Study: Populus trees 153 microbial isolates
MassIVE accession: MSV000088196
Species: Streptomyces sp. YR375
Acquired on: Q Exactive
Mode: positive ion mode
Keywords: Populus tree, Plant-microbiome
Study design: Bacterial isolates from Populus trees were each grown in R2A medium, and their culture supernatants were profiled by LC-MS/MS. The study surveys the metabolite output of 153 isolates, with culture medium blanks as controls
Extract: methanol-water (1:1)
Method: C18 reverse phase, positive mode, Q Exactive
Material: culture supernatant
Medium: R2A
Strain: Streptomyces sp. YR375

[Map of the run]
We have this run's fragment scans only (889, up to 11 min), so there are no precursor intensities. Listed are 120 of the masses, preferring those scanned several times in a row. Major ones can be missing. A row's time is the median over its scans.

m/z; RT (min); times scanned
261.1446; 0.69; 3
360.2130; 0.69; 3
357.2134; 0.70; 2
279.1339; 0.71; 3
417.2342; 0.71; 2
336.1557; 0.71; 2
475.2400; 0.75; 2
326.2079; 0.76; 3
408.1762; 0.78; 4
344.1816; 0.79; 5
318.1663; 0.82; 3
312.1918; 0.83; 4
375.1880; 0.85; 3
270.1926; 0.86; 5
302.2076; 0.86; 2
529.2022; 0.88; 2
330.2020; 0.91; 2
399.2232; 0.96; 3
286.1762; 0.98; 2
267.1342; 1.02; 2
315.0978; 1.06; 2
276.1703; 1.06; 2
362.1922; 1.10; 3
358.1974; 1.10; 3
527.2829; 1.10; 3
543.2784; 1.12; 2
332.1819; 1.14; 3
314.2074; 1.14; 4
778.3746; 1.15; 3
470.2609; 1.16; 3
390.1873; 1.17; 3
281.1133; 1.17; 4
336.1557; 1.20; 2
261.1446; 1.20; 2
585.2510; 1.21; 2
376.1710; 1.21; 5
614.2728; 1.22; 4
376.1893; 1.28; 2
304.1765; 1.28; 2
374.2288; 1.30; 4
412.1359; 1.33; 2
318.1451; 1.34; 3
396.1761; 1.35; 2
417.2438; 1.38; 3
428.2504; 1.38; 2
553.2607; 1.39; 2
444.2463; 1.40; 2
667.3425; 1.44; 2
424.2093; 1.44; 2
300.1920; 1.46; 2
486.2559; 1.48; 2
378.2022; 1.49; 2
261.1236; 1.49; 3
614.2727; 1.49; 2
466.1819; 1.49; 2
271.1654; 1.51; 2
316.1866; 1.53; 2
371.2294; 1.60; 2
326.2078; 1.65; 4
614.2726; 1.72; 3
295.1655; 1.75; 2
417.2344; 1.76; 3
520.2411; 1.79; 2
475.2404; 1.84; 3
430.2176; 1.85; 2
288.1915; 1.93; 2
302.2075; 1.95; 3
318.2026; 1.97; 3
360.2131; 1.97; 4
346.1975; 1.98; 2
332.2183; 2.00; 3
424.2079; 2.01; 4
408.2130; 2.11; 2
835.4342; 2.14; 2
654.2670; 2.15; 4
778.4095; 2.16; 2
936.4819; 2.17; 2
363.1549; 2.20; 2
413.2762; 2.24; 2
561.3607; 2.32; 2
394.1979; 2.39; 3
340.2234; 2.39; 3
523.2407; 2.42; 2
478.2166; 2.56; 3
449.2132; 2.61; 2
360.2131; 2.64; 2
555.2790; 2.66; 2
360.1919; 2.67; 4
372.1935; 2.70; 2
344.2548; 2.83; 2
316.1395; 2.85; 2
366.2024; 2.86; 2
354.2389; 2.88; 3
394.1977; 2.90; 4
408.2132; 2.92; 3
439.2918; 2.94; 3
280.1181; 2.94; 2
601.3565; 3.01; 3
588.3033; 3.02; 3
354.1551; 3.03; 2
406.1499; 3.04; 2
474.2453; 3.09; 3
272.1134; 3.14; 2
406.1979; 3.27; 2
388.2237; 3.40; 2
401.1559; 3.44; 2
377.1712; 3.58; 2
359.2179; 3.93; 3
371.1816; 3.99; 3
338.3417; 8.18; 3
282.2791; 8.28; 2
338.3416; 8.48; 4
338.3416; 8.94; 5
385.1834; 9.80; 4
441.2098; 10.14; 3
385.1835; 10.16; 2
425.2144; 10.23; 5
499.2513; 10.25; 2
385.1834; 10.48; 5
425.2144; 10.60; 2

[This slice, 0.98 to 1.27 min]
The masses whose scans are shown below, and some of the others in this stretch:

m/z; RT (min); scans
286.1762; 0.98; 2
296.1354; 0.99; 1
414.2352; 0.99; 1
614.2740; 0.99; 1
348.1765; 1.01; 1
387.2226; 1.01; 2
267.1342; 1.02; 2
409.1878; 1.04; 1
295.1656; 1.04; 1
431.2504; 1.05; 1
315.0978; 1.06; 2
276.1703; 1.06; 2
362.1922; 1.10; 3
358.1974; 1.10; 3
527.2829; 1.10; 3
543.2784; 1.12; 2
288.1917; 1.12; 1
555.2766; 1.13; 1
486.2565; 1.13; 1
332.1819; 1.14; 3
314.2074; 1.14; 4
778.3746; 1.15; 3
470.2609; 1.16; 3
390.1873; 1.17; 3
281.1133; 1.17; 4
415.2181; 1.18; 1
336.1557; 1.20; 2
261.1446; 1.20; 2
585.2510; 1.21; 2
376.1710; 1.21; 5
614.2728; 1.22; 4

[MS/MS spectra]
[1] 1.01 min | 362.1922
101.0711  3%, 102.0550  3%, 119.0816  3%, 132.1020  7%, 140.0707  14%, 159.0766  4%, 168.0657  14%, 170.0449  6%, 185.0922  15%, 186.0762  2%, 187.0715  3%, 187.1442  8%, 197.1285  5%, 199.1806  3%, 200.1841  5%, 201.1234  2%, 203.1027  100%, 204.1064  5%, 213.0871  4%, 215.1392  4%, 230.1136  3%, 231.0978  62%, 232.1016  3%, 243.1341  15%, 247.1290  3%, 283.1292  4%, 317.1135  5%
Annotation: C15H28N3O7+; most likely C15H27N3O7 as [M+H]+. No structure assigned. Estimated probability 1.00.
Fragment ions:
243.1341: C11H19N2O4+
231.0978: C9H15N2O5+
213.0871: C9H13N2O4+
203.1027: C8H15N2O4+
197.1285: C10H17N2O2+
187.1442: C9H19N2O2+
185.0922: C8H13N2O3+
170.0449: C7H8NO4+
168.0657: C8H10NO3+
140.0707: C7H10NO2+
132.1020: C6H14NO2+

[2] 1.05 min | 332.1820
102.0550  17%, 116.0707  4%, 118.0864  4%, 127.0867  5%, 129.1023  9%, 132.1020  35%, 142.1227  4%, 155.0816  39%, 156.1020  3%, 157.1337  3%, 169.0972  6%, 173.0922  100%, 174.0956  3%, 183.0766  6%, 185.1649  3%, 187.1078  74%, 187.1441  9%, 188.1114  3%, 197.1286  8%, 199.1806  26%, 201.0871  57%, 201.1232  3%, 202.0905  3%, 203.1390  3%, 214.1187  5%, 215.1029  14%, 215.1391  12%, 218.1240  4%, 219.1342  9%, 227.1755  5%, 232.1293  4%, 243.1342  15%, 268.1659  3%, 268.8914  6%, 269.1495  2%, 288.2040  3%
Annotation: C14H26N3O6+; most likely C14H25N3O6 as [M+H]+. No structure assigned. Estimated probability 0.99.
Fragment ions:
243.1342: C11H19N2O4+ loss of C3H7NO2
232.1293: C9H18N3O4+
227.1755: C12H23N2O2+
219.1342: C9H19N2O4+
215.1391: C10H19N2O3+
215.1029: C9H15N2O4+
214.1187: C9H16N3O3+
201.0871: C8H13N2O4+
199.1806: C11H23N2O+
197.1286: C10H17N2O2+
187.1441: C9H19N2O2+
187.1078: C8H15N2O3+
183.0766: C8H11N2O3+
173.0922: C7H13N2O3+
169.0972: C8H13N2O2+
155.0816: C7H11N2O2+
142.1227: C8H16NO+
132.1020: C6H14NO2+
127.0867: C6H11N2O+
116.0707: C5H10NO2+
102.0550: C4H8NO2+

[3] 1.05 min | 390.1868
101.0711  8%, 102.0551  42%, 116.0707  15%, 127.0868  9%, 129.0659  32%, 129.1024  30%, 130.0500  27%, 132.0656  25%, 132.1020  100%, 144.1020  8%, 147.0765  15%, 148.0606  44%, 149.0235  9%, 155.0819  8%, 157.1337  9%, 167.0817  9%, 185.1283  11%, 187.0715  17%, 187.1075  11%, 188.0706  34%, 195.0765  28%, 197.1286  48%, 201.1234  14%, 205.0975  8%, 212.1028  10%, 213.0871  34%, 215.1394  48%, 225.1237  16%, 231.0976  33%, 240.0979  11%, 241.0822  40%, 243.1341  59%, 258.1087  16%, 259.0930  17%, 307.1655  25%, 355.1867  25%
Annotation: C16H28N3O8+; most likely C16H27N3O8 as [M+H]+. No structure assigned. Estimated probability 0.91.
Fragment ions:
259.0930: C10H15N2O6+
258.1087: C10H16N3O5+
243.1341: C11H19N2O4+
241.0822: C10H13N2O5+
240.0979: C10H14N3O4+
231.0976: C9H15N2O5+
225.1237: C11H17N2O3+
215.1394: C10H19N2O3+
213.0871: C9H13N2O4+
212.1028: C9H14N3O3+
205.0975: C11H13N2O2+
201.1234: C9H17N2O3+
197.1286: C10H17N2O2+
195.0765: C9H11N2O3+
188.0706: C11H10NO2+
187.1075: C8H15N2O3+
187.0715: C7H11N2O4+
185.1283: C9H17N2O2+
167.0817: C8H11N2O2+
157.1337: C8H17N2O+
155.0819: C7H11N2O2+
149.0235: C8H5O3+
148.0606: C5H10NO4+
147.0765: C5H11N2O3+
144.1020: C7H14NO2+
132.1020: C6H14NO2+
132.0656: C5H10NO3+
130.0500: C5H8NO3+
129.0659: C5H9N2O2+
127.0868: C6H11N2O+
116.0707: C5H10NO2+
102.0551: C4H8NO2+
101.0711: C4H9N2O+

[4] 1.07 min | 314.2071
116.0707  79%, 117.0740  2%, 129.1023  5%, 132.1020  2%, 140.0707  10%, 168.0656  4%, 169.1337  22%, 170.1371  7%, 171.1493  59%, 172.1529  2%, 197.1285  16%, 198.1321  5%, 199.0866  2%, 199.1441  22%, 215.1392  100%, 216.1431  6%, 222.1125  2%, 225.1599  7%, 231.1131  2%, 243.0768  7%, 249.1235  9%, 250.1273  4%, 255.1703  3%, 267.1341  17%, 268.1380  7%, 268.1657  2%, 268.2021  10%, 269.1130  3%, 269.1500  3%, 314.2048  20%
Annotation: C15H28N3O4+; most likely C15H27N3O4 as [M+H]+. No structure assigned. Estimated probability 0.94.
Fragment ions:
314.2048: C15H28N3O4+ precursor
268.2021: C14H26N3O2+ loss of CH2O2
225.1599: C12H21N2O2+ loss of C3H7NO2
215.1392: C10H19N2O3+ loss of C5H9NO
199.1441: C10H19N2O2+
197.1285: C10H17N2O2+
171.1493: C9H19N2O+
169.1337: C9H17N2O+
140.0707: C7H10NO2+
116.0707: C5H10NO2+

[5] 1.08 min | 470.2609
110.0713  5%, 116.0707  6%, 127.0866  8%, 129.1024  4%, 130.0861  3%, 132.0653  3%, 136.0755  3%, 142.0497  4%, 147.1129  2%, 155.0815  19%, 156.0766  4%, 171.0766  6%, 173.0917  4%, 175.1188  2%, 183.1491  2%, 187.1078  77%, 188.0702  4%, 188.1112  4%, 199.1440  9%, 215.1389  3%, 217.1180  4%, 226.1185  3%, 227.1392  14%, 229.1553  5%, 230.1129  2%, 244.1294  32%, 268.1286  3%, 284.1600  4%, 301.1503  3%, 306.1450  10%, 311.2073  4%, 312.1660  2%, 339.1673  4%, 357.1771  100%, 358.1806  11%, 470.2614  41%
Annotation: C21H36N5O7+; most likely C21H35N5O7 as [M+H]+. No structure assigned. Estimated probability 0.92.
Fragment ions:
470.2614: C21H36N5O7+ precursor
357.1771: C15H25N4O6+
339.1673: C15H23N4O5+
306.1450: C15H20N3O4+
244.1294: C10H18N3O4+
229.1553: C11H21N2O3+
227.1392: C11H19N2O3+
217.1180: C9H17N2O4+
199.1440: C10H19N2O2+
187.1078: C8H15N2O3+
171.0766: C7H11N2O3+
156.0766: C6H10N3O2+
155.0815: C7H11N2O2+
127.0866: C6H11N2O+
116.0707: C5H10NO2+
110.0713: C5H8N3+

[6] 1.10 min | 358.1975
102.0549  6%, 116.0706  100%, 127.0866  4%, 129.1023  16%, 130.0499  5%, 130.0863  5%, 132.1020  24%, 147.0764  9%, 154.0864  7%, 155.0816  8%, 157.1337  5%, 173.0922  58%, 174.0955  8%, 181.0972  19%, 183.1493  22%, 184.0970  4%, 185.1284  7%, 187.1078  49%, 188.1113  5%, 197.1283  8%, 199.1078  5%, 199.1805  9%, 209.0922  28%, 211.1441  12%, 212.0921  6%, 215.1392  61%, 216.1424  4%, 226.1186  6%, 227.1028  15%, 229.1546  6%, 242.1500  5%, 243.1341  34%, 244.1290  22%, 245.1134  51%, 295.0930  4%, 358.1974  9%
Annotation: C16H28N3O6+; most likely C16H27N3O6 as [M+H]+. No structure assigned. Estimated probability 1.00.
Fragment ions:
358.1974: C16H28N3O6+ precursor
245.1134: C10H17N2O5+
244.1290: C10H18N3O4+
243.1341: C11H19N2O4+
242.1500: C11H20N3O3+
229.1546: C11H21N2O3+
227.1028: C10H15N2O4+
226.1186: C10H16N3O3+
215.1392: C10H19N2O3+
212.0921: C10H14NO4+
211.1441: C11H19N2O2+
209.0922: C10H13N2O3+
199.1805: C11H23N2O+
199.1078: C9H15N2O3+
197.1283: C10H17N2O2+
187.1078: C8H15N2O3+
185.1284: C9H17N2O2+
184.0970: C9H14NO3+
183.1493: C10H19N2O+
181.0972: C9H13N2O2+
173.0922: C7H13N2O3+
157.1337: C8H17N2O+
155.0816: C7H11N2O2+
154.0864: C8H12NO2+
147.0764: C5H11N2O3+
132.1020: C6H14NO2+
130.0863: C6H12NO2+
130.0499: C5H8NO3+
127.0866: C6H11N2O+
116.0706: C5H10NO2+
102.0549: C4H8NO2+

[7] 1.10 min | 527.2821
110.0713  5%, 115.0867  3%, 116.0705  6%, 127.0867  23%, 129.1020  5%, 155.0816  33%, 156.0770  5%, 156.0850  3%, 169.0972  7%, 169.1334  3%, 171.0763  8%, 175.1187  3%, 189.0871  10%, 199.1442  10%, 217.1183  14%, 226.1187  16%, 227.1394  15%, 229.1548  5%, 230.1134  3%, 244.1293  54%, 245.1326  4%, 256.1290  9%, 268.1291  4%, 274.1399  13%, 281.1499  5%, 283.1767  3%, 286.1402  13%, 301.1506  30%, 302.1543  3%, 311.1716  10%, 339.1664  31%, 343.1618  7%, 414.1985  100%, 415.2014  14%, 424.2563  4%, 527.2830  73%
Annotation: Ion formula C23H39N6O8+; adduct and structure open. This ion alone may not settle the call. Estimated probability 0.91.
Fragment ions:
527.2830: C23H39N6O8+ precursor
414.1985: C17H28N5O7+
343.1618: C14H23N4O6+
339.1664: C15H23N4O5+
311.1716: C14H23N4O4+
301.1506: C12H21N4O5+
286.1402: C12H20N3O5+
281.1499: C14H21N2O4+
274.1399: C11H20N3O5+
256.1290: C11H18N3O4+
244.1293: C10H18N3O4+
229.1548: C11H21N2O3+
227.1394: C11H19N2O3+
226.1187: C10H16N3O3+
217.1183: C9H17N2O4+
199.1442: C10H19N2O2+
189.0871: C7H13N2O4+
171.0763: C7H11N2O3+
169.0972: C8H13N2O2+
156.0770: C6H10N3O2+
155.0816: C7H11N2O2+
127.0867: C6H11N2O+
116.0705: C5H10NO2+
110.0713: C5H8N3+

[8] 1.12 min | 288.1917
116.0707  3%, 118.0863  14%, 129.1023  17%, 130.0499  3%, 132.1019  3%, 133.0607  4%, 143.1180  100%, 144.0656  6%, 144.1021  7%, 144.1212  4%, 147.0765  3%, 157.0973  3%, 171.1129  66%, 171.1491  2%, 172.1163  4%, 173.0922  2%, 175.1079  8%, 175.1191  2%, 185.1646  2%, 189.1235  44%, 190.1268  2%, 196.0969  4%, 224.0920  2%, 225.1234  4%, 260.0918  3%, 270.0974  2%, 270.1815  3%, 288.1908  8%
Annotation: C13H26N3O4+; most likely C13H25N3O4 as [M+H]+. No structure assigned. A better scan would help confirm this. Estimated probability 0.79.
Fragment ions:
288.1908: C13H26N3O4+ precursor
189.1235: C8H17N2O3+ loss of C5H9NO
175.1079: C7H15N2O3+
171.1129: C8H15N2O2+
144.1021: C7H14NO2+
144.0656: C6H10NO3+
143.1180: C7H15N2O+
133.0607: C4H9N2O3+
118.0863: C5H12NO2+

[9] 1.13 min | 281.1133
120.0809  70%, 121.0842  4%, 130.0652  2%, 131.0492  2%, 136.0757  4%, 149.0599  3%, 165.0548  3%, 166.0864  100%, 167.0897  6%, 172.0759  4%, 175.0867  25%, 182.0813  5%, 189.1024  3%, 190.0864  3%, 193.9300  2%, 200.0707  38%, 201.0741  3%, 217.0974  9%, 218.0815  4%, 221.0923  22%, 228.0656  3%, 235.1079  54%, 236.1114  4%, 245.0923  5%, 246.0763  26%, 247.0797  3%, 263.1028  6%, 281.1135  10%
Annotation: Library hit: Asp-Phe; C13H16N2O5; [M+H]+; c1(CC(N=C(O)C(N)CC(=O)O)C(=O)O)ccccc1. Belongs to Organic acids and derivatives > Carboxylic acids and derivatives.
Fragment ions:
281.1135: C13H17N2O5+ precursor
263.1028: C13H15N2O4+ loss of H2O
246.0763: C13H12NO4+ loss of H2O + NH3
245.0923: C13H13N2O3+ loss of 2 H2O
235.1079: C12H15N2O3+ loss of CH2O2
228.0656: C13H10NO3+ loss of 2 H2O + NH3
221.0923: C11H13N2O3+ loss of C2H4O2
218.0815: C12H12NO3+ loss of CH5NO2
217.0974: C12H13N2O2+ loss of CH2O2 + H2O
200.0707: C12H10NO2+
190.0864: C11H12NO2+ loss of C2H5NO3
189.1024: C11H13N2O+ loss of C2H4O4
175.0867: C10H11N2O+
172.0759: C11H10NO+
166.0864: C9H12NO2+
149.0599: C9H9O2+
131.0492: C9H7O+
130.0652: C9H8N+

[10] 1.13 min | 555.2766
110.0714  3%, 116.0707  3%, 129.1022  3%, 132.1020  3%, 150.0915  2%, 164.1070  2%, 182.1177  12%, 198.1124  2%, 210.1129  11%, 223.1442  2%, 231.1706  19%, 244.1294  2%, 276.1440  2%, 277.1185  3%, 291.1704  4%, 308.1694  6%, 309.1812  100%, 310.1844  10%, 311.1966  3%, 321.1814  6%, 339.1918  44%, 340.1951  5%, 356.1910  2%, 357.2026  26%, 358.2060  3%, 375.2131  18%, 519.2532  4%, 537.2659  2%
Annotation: Losses from the precursor: C6H12O6 to 375.2131, C12H20O10 to 231.1706.

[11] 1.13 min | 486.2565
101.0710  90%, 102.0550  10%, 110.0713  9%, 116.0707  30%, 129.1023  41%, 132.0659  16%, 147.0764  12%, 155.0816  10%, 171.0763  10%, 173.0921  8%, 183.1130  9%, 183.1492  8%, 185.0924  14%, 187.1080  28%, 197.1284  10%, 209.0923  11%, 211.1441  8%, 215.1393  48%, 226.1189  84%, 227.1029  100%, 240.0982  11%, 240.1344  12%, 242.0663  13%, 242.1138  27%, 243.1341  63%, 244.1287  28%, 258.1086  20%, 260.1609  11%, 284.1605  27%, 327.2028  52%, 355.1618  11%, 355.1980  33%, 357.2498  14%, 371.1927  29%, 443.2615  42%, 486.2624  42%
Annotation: C21H36N5O8+; most likely C21H35N5O8 as [M+H]+. No structure assigned. Estimated probability 0.98.
Fragment ions:
371.1927: C16H27N4O6+
357.2498: C17H33N4O4+
355.1980: C16H27N4O5+
355.1618: C15H23N4O6+
284.1605: C13H22N3O4+
260.1609: C11H22N3O4+
258.1086: C10H16N3O5+
244.1287: C10H18N3O4+
243.1341: C11H19N2O4+
242.1138: C10H16N3O4+
242.0663: C10H12NO6+
240.1344: C11H18N3O3+
240.0982: C10H14N3O4+
227.1029: C10H15N2O4+
226.1189: C10H16N3O3+
215.1393: C10H19N2O3+
211.1441: C11H19N2O2+
209.0923: C10H13N2O3+
197.1284: C10H17N2O2+
187.1080: C8H15N2O3+
185.0924: C8H13N2O3+
183.1492: C10H19N2O+
183.1130: C9H15N2O2+
173.0921: C7H13N2O3+
171.0763: C7H11N2O3+
155.0816: C7H11N2O2+
147.0764: C5H11N2O3+
132.0659: C5H10NO3+
116.0707: C5H10NO2+
110.0713: C5H8N3+
102.0550: C4H8NO2+
101.0710: C4H9N2O+

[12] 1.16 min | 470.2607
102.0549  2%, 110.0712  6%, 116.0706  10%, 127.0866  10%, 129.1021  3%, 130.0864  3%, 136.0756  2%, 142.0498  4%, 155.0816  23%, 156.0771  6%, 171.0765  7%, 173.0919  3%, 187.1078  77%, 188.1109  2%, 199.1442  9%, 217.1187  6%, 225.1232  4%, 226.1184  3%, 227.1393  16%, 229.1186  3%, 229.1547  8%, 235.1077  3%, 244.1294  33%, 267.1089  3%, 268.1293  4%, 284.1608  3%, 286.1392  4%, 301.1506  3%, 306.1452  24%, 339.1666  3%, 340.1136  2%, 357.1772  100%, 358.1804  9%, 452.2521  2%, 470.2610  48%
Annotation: C21H36N5O7+; most likely C21H35N5O7 as [M+H]+. No structure assigned. Estimated probability 0.91.
Fragment ions:
470.2610: C21H36N5O7+ precursor
357.1772: C15H25N4O6+
306.1452: C15H20N3O4+
286.1392: C12H20N3O5+
244.1294: C10H18N3O4+
229.1547: C11H21N2O3+
227.1393: C11H19N2O3+
217.1187: C9H17N2O4+
199.1442: C10H19N2O2+
187.1078: C8H15N2O3+
171.0765: C7H11N2O3+
156.0771: C6H10N3O2+
155.0816: C7H11N2O2+
142.0498: C6H8NO3+
127.0866: C6H11N2O+
116.0706: C5H10NO2+
110.0712: C5H8N3+

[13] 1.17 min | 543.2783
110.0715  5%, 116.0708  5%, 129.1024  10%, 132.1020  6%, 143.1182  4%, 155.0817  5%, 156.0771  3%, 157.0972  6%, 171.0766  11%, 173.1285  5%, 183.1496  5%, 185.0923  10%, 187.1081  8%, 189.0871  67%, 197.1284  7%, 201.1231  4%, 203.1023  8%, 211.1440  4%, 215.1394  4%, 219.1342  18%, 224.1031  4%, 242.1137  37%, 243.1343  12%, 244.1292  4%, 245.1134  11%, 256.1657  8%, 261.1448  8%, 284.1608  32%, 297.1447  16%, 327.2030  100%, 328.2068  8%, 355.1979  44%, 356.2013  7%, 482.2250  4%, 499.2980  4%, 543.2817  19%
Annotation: C23H39N6O9+; most likely C23H38N6O9 as [M+H]+. No structure assigned. Estimated probability 0.87.
Fragment ions:
543.2817: C23H39N6O9+ precursor
482.2250: C21H32N5O8+ loss of C2H7NO
355.1979: C16H27N4O5+
327.2030: C15H27N4O4+
297.1447: C14H21N2O5+
284.1608: C13H22N3O4+
261.1448: C11H21N2O5+
256.1657: C12H22N3O3+
245.1134: C10H17N2O5+
243.1343: C11H19N2O4+
242.1137: C10H16N3O4+
219.1342: C9H19N2O4+
203.1023: C8H15N2O4+
197.1284: C10H17N2O2+
189.0871: C7H13N2O4+
187.1081: C8H15N2O3+
185.0923: C8H13N2O3+
183.1496: C10H19N2O+
173.1285: C8H17N2O2+
171.0766: C7H11N2O3+
157.0972: C7H13N2O2+
155.0817: C7H11N2O2+
132.1020: C6H14NO2+
116.0708: C5H10NO2+
110.0715: C5H8N3+

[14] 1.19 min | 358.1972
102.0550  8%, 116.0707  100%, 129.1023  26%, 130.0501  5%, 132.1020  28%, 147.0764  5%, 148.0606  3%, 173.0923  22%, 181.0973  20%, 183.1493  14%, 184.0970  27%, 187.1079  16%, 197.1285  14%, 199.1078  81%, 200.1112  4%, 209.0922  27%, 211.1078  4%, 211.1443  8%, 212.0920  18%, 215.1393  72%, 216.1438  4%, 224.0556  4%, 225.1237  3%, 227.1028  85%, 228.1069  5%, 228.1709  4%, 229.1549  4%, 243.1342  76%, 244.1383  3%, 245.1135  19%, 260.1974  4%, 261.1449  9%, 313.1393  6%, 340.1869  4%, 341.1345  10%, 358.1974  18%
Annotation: C16H28N3O6+; most likely C16H27N3O6 as [M+H]+. No structure assigned. Estimated probability 1.00.
Fragment ions:
358.1974: C16H28N3O6+ precursor
340.1869: C16H26N3O5+ loss of H2O
313.1393: C14H21N2O6+ loss of C2H7N
261.1449: C11H21N2O5+ loss of C5H7NO
260.1974: C12H26N3O3+ loss of C4H2O3
245.1135: C10H17N2O5+
243.1342: C11H19N2O4+
229.1549: C11H21N2O3+
228.1709: C11H22N3O2+
227.1028: C10H15N2O4+
215.1393: C10H19N2O3+
212.0920: C10H14NO4+
211.1443: C11H19N2O2+
211.1078: C10H15N2O3+
209.0922: C10H13N2O3+
199.1078: C9H15N2O3+
197.1285: C10H17N2O2+
187.1079: C8H15N2O3+
184.0970: C9H14NO3+
183.1493: C10H19N2O+
181.0973: C9H13N2O2+
173.0923: C7H13N2O3+
147.0764: C5H11N2O3+
132.1020: C6H14NO2+
130.0501: C5H8NO3+
116.0707: C5H10NO2+
102.0550: C4H8NO2+

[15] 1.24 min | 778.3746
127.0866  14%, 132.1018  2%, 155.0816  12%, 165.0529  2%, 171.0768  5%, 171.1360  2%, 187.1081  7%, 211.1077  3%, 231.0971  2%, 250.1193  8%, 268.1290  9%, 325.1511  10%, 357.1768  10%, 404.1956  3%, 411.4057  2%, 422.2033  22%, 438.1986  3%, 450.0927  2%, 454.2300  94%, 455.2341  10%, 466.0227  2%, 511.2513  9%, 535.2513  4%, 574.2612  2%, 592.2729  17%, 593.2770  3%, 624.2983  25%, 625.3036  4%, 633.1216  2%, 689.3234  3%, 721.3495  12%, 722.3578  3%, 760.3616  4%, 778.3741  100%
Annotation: C34H52N9O12+; most likely C34H51N9O12 as [M+H]+. No structure assigned. Estimated probability 0.89.
Structure candidates for C34H51N9O12 [M+H]+, most likely first:
12% CC(NC(=O)C1CCCN1C(=O)CNC(=O)C1CC(O)CN1C(=O)C1CCCN1C(=O)CNC(=O)C1CC(O)CN1C(=O)C1CCCN1C(=O)CN)C(=O)O (in silico)
88% something else
Fragment ions:
778.3741: C34H52N9O12+ precursor
721.3495: C32H49N8O11+ loss of C2H3NO
624.2983: C27H42N7O10+
592.2729: C26H38N7O9+
268.1290: C12H18N3O4+
250.1193: C12H16N3O3+
187.1081: C8H15N2O3+
171.0768: C7H11N2O3+
155.0816: C7H11N2O2+
127.0866: C6H11N2O+

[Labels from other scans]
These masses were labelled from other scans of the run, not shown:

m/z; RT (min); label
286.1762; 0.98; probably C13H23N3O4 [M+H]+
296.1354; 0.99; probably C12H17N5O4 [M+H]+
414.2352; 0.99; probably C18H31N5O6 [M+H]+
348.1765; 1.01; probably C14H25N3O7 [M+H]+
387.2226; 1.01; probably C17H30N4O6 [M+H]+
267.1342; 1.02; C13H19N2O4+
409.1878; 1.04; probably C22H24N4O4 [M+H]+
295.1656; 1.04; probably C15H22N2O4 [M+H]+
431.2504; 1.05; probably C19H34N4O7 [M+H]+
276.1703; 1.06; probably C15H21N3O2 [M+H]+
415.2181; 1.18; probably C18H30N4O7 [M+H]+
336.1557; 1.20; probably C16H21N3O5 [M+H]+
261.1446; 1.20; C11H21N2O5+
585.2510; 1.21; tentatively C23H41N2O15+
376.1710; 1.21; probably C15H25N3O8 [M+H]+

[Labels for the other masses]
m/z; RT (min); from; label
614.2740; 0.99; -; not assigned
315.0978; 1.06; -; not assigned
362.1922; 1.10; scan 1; probably C15H27N3O7 [M+H]+
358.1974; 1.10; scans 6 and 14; probably C16H27N3O6 [M+H]+
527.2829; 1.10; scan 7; probably C23H39N6O8+
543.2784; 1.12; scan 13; probably C23H38N6O9 [M+H]+
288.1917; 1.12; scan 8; probably C13H25N3O4 [M+H]+
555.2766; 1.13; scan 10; not assigned
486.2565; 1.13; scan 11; probably C21H35N5O8 [M+H]+
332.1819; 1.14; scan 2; probably C14H25N3O6 [M+H]+
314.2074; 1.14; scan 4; probably C15H27N3O4 [M+H]+
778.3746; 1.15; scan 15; probably C34H51N9O12 [M+H]+
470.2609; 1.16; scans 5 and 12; probably C21H35N5O7 [M+H]+
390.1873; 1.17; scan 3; probably C16H27N3O8 [M+H]+
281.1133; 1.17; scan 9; putatively Asp-Phe, C13H16N2O5 [M+H]+
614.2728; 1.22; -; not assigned